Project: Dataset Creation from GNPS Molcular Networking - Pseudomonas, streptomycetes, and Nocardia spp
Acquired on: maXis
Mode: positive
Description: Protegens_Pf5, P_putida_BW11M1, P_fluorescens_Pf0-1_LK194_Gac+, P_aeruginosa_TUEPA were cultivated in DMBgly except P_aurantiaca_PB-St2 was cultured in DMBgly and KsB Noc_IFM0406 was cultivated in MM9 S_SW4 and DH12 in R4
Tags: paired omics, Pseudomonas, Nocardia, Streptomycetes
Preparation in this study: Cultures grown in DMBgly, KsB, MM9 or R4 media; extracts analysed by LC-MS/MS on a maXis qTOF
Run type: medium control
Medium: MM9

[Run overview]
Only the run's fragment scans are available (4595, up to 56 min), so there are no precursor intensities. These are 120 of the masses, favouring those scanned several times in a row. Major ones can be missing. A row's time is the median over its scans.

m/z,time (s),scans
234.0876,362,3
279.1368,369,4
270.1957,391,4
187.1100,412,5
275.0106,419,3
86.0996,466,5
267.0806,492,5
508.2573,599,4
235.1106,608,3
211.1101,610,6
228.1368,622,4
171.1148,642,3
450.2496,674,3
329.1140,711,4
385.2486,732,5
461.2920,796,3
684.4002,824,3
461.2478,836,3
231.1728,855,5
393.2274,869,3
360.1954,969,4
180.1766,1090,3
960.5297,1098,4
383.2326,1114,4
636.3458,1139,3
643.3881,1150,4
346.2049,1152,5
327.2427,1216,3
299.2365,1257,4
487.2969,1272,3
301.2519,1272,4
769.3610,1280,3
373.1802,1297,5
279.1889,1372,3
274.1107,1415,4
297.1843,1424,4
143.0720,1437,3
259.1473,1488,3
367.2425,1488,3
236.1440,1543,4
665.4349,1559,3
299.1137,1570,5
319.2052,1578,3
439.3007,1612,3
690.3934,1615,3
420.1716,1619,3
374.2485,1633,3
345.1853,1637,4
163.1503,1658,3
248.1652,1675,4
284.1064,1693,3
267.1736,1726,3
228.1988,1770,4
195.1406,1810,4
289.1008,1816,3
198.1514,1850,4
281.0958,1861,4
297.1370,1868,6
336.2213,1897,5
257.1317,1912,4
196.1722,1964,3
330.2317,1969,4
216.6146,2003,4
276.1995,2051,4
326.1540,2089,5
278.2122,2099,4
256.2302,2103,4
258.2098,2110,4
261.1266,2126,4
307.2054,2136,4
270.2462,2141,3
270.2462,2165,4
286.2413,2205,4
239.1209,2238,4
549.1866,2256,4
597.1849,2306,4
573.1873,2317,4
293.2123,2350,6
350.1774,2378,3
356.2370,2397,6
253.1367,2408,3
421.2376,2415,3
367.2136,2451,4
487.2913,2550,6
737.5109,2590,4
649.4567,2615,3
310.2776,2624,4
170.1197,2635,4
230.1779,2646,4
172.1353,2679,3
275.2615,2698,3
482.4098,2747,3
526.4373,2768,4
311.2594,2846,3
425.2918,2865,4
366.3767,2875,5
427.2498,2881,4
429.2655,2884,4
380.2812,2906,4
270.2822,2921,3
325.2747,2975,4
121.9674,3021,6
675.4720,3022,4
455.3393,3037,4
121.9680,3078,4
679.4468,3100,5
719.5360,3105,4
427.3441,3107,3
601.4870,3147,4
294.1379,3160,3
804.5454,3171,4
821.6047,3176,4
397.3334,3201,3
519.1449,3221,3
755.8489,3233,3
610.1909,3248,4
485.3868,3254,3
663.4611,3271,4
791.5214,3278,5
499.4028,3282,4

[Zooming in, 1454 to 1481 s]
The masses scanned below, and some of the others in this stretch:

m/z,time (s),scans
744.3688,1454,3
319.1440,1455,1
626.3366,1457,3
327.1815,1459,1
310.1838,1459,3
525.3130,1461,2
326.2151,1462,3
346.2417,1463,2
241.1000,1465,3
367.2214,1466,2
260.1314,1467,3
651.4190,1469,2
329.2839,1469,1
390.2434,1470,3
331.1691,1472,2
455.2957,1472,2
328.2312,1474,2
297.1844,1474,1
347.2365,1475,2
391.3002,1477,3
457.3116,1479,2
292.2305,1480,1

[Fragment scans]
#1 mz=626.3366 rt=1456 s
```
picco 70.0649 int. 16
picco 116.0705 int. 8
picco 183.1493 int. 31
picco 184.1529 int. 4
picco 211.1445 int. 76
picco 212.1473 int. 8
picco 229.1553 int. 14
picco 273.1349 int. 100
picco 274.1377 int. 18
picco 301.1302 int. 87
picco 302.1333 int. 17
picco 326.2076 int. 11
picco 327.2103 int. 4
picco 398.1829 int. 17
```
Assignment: Fragment formulas: 301.1302 C15H17N4O3+, 273.1349 C14H17N4O2+, 211.1445 C11H19N2O2+. Ion C31H44N7O7+, likely [M+H]+ of C31H43N7O7; structure open.

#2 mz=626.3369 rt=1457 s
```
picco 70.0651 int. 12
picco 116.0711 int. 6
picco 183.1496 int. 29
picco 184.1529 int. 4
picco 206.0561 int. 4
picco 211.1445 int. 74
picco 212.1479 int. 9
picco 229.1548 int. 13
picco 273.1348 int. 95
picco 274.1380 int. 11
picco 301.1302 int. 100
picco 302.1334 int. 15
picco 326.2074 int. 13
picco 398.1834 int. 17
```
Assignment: Fragment formulas: 301.1302 C15H17N4O3+, 273.1348 C14H17N4O2+, 211.1445 C11H19N2O2+. Ion C31H44N7O7+, likely [M+H]+ of C31H43N7O7; structure open.

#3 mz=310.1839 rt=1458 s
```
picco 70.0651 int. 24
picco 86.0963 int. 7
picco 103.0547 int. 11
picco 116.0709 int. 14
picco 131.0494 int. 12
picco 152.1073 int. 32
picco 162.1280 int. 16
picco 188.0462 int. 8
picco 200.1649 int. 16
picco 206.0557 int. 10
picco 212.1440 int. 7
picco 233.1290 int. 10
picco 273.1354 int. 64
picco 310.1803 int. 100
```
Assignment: Low-mass fragments fit 162.1280 C11H16N+, 152.1073 C9H14NO+, 116.0709 C5H10NO2+, 103.0547 C8H7+, 70.0651 C4H8N+. No confident formula. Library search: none.

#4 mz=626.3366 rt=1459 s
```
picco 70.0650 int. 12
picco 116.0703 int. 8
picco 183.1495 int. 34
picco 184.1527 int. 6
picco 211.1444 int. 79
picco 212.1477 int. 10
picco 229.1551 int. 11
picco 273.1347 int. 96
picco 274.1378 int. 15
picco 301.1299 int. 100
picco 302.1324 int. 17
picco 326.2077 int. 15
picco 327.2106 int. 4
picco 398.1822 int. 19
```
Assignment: Ion C31H44N7O7+, likely [M+H]+ of C31H43N7O7; structure open.

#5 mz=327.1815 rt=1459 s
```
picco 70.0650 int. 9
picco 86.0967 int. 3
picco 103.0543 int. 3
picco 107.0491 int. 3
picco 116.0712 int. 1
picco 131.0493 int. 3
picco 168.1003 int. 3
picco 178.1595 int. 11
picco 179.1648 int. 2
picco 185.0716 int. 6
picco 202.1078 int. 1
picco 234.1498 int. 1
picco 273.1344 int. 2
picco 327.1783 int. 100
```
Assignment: Low-mass fragments fit 116.0712 C5H10NO2+, 107.0491 C7H7O+, 103.0543 C8H7+, 86.0967 C5H12N+, 70.0650 C4H8N+. No confident formula. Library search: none.

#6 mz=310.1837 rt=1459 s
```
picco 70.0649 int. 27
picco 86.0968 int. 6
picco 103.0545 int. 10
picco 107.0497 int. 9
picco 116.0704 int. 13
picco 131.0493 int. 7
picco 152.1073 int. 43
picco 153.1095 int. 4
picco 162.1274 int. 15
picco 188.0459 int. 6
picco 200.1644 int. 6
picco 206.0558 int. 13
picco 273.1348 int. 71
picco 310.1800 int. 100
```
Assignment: Low-mass fragments fit 162.1274 C11H16N+, 152.1073 C9H14NO+, 116.0704 C5H10NO2+, 103.0545 C8H7+, 70.0649 C4H8N+. No confident formula. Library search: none.

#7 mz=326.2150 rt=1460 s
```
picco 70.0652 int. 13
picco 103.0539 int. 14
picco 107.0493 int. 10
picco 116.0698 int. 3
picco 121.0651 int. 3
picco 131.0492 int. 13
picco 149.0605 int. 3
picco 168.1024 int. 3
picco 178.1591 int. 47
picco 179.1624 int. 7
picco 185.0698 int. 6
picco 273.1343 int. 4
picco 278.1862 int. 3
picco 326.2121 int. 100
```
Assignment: Best ion formula, uncertain: C21H28NO2+.

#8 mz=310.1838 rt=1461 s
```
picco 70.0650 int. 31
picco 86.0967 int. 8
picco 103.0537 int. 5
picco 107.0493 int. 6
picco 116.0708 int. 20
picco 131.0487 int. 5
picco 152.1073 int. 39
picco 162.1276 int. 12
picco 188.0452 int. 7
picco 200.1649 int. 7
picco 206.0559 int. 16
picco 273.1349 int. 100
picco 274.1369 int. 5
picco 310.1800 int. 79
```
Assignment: Low-mass fragments fit 162.1276 C11H16N+, 152.1073 C9H14NO+, 116.0708 C5H10NO2+, 86.0967 C5H12N+, 70.0650 C4H8N+. No confident formula. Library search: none.

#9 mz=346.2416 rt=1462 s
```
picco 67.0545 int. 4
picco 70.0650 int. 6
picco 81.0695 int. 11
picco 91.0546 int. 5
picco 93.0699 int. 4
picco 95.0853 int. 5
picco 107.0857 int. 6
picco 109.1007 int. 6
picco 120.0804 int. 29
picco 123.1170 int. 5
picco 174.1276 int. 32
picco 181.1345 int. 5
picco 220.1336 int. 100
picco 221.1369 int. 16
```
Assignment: Ion C21H32NO3+, likely [M+H]+ of C21H31NO3; structure open.

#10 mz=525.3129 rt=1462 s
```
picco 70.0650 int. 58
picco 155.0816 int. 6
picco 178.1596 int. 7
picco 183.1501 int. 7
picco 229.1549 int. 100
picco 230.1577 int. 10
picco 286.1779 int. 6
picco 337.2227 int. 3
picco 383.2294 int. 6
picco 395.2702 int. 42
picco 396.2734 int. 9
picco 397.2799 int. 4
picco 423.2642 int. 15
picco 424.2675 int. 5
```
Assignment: Low-mass fragments fit 155.0816 C7H11N2O2+, 70.0650 C4H8N+. Formula candidates: C29H41N4O5+ 0.10. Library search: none.

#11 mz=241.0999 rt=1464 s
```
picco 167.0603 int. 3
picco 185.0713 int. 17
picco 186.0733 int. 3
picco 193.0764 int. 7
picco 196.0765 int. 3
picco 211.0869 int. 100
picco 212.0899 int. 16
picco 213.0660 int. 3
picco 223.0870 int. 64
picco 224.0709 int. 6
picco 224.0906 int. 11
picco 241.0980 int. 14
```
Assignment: Ion C14H13N2O2+, likely [M+H]+ of C14H12N2O2; structure open.
Chance of each structure for C14H12N2O2 [M+H]+:
- 3-hydroxy-1-(9H-pyrido[3,4-b]indol-1-yl)propan-1-one, O=C(CCO)c1nccc2c1[nH]c1ccccc12 (in silico), p=21%
- other, p=79%

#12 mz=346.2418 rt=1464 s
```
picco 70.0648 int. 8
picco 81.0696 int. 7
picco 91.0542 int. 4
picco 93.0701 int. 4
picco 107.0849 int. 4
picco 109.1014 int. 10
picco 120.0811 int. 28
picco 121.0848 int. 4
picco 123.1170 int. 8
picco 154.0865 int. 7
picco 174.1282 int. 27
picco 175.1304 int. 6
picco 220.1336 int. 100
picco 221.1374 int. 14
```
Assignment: Ion C21H32NO3+, likely [M+H]+ of C21H31NO3; structure open.

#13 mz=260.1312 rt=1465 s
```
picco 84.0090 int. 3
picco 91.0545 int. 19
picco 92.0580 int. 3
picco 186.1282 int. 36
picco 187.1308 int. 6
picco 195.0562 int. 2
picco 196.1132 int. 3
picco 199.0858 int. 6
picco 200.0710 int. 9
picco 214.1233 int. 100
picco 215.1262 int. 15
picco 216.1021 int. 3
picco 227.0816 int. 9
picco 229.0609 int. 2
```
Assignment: Mass differences fit CH2O2 to 214.1233, C2H2O3 to 186.1282. Peaks explained: 214.1233 C14H16NO+, 186.1282 C13H16N+. Ion C15H18NO3+, likely [M+H]+ of C15H17NO3; structure open.

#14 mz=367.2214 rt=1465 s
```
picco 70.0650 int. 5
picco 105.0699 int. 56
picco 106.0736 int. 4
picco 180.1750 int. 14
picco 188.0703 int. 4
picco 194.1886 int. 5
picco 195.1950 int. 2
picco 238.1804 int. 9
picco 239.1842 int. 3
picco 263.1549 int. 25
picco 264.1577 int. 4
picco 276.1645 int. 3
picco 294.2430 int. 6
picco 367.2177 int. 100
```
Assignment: Fragment formulas: 180.1750 C12H22N+, 105.0699 C8H9+. Best ion formula, uncertain: C23H28FN2O+.

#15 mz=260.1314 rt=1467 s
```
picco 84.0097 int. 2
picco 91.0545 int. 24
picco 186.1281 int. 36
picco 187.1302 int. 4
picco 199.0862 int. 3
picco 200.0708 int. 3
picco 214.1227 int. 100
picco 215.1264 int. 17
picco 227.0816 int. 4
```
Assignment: Mass differences fit CH2O2 to 214.1227, C2H2O3 to 186.1281. Ion C15H18NO3+, likely [M+H]+ of C15H17NO3; structure open.

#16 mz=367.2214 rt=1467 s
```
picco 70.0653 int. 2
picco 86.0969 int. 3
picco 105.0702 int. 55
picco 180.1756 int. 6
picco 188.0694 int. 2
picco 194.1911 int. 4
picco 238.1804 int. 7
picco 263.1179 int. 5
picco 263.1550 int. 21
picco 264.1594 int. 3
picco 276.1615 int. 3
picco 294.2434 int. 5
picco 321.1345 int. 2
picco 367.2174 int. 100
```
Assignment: Assigned product ions: 263.1179 C17H15N2O+, 194.1911 C13H24N+, 180.1756 C12H22N+, 86.0969 C5H12N+. Best ion formula, uncertain: C23H28FN2O+.

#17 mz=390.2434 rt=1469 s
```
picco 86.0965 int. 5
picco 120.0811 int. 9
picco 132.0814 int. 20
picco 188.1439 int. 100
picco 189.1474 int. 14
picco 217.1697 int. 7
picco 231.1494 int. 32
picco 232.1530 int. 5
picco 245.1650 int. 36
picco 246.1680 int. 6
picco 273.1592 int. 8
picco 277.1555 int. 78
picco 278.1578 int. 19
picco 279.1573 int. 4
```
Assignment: Best ion formula, uncertain: C21H32N3O4+.

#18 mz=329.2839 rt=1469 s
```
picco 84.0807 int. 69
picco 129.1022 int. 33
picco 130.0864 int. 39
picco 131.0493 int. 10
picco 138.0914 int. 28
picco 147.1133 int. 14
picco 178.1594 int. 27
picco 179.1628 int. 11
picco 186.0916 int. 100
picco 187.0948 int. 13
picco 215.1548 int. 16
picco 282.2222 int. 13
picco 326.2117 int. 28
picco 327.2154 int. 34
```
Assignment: Assigned product ions: 178.1594 C12H20N+, 147.1133 C6H15N2O2+, 138.0914 C8H12NO+, 130.0864 C6H12NO2+, 129.1022 C6H13N2O+, 84.0807 C5H10N+. Best ion formula, uncertain: C18H37N2O3+.

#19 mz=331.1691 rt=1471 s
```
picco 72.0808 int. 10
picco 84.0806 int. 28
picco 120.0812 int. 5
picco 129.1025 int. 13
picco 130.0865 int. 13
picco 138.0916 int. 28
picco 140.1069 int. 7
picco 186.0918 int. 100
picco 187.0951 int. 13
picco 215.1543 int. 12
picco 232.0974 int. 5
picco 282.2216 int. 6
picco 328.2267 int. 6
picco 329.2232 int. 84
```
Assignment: Best ion formula, uncertain: C18H23N2O4+. This scan alone may not settle the call.

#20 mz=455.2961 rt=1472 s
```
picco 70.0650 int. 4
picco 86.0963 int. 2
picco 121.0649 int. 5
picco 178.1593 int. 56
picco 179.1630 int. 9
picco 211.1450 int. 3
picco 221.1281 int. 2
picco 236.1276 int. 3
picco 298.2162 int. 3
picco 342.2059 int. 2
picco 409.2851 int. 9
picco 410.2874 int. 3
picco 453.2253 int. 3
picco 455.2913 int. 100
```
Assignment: Assigned product ions: 409.2851 C26H37N2O2+, 236.1276 C13H18NO3+, 211.1450 C11H19N2O2+, 178.1593 C12H20N+, 121.0649 C8H9O+, 70.0650 C4H8N+. Best ion formula, uncertain: C27H39N2O4+.

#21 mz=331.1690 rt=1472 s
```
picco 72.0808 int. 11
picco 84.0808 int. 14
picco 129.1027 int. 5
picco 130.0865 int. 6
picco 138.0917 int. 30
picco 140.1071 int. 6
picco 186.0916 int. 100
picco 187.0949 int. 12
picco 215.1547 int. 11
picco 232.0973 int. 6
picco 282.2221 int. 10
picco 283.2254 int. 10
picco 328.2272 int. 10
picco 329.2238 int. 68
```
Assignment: Ion formula C18H23N2O4+; adduct and structure open. This scan alone may not settle the call.

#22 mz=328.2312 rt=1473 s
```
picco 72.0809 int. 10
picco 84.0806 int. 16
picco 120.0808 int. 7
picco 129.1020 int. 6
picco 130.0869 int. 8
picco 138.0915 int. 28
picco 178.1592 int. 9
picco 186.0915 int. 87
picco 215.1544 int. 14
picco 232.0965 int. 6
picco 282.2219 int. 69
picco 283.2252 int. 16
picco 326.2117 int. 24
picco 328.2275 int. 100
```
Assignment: Mass differences fit CH2O2 to 282.2219. Low-mass fragments fit 138.0915 C8H12NO+, 130.0869 C6H12NO2+, 120.0808 C8H10N+, 84.0806 C5H10N+, 72.0809 C4H10N+. Formula candidates: C21H30NO2+ 0.47. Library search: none.

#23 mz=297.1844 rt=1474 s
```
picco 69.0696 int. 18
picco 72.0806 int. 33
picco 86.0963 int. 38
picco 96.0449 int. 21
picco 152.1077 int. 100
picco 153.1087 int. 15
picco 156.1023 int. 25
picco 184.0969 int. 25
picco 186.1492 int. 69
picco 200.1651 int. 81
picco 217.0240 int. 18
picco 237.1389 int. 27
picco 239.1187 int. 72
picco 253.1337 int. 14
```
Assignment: Best ion formula, uncertain: C15H25N2O4+. The call may need more than this one scan.

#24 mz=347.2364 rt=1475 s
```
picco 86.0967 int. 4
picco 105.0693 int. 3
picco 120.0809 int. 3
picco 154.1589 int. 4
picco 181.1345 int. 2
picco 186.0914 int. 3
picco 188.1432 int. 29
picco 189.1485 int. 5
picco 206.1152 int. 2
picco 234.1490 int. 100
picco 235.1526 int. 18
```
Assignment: Fragment formulas: 234.1490 C14H20NO2+, 188.1432 C13H18N+, 86.0967 C5H12N+. Ion C20H31N2O3+, likely [M+H]+ of C20H30N2O3; structure open. Likely class: Carboxylic acids and derivatives.
Chance of each structure for C20H30N2O3 [M+H]+:
- CC(C)CC(NC(Cc1ccccc1)C(=O)N1CCCCC1)C(=O)O (in silico), p=11%
- other, p=89%

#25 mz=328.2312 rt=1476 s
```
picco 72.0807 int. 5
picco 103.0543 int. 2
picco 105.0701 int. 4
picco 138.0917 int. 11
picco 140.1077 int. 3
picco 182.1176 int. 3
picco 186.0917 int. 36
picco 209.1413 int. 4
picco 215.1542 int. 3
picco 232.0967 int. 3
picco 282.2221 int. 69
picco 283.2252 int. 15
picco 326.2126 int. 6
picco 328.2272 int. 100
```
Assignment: Mass differences fit CH2O2 to 282.2221. Formula candidates: C21H30NO2+ 0.60. Top candidate: [M+H]+ of C21H29NO2. Assuming C21H30NO2+: assigned ions: 282.2221 C20H28N+, 186.0917 C12H12NO+. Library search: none.

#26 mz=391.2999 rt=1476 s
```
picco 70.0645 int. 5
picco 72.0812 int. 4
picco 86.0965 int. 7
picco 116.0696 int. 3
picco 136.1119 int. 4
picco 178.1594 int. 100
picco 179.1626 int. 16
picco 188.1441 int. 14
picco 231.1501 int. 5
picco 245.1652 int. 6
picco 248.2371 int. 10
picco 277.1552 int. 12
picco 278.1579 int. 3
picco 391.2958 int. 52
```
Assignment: Low-mass fragments fit 86.0965 C5H12N+. Formula candidates: C23H39N2O3+ 0.88. Top candidate: [M+H]+ of C23H38N2O3. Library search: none.

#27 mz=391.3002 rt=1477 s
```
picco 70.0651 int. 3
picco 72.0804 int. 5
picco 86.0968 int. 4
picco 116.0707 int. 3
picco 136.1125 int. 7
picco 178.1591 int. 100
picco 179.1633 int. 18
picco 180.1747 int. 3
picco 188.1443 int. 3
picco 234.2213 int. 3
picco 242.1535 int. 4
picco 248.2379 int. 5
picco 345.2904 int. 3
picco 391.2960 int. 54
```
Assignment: Low-mass fragments fit 136.1125 C9H14N+. Formula candidates: C23H39N2O3+ 0.23. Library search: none.

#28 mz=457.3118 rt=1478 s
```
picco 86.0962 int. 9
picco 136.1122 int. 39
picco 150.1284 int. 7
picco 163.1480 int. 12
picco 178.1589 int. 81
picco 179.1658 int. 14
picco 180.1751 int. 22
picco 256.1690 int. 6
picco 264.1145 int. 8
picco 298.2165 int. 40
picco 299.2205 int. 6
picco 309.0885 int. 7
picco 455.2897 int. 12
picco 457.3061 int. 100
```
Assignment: Low-mass fragments fit 163.1480 C12H19+, 150.1284 C10H16N+, 136.1122 C9H14N+, 86.0962 C5H12N+. Formula candidates: C27H41N2O4+ 0.11. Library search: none.

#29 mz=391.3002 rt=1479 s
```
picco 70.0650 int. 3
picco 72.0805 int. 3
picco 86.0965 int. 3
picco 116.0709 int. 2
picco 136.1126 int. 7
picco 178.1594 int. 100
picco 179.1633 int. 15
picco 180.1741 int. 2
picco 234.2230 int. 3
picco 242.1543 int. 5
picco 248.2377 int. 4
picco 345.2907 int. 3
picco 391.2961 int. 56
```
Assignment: Low-mass fragments fit 136.1126 C9H14N+. Formula candidates: C23H39N2O3+ 0.16. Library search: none.

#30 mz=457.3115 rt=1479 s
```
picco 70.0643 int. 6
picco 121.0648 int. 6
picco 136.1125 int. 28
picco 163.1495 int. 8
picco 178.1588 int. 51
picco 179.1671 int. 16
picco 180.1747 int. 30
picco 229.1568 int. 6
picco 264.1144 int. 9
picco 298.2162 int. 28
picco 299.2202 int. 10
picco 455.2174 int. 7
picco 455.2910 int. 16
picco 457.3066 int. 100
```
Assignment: Low-mass fragments fit 136.1125 C9H14N+, 121.0648 C8H9O+. Formula candidates: C27H41N2O4+ 0.13. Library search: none.

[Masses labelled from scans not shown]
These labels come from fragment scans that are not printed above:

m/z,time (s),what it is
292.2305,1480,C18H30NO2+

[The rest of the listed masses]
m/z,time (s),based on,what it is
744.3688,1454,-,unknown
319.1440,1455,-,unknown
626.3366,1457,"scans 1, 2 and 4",probably C31H43N7O7 [M+H]+
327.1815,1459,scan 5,unknown
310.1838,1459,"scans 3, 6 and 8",unknown
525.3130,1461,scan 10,unknown
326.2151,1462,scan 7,tentatively C21H28NO2+
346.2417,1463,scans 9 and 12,probably C21H31NO3 [M+H]+
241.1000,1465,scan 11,probably C14H12N2O2 [M+H]+
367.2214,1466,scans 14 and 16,tentatively C23H28FN2O+
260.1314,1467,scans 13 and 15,probably C15H17NO3 [M+H]+
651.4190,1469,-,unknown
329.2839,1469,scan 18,tentatively C18H37N2O3+
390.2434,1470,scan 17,tentatively C21H32N3O4+
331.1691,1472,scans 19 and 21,tentatively C18H23N2O4+
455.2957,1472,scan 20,tentatively C27H39N2O4+
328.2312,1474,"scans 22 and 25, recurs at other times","unknown (perhaps background, or a peak's tail)"
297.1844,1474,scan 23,tentatively C15H25N2O4+
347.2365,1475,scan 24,probably C20H30N2O3 [M+H]+
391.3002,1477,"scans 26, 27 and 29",unknown
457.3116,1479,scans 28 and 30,unknown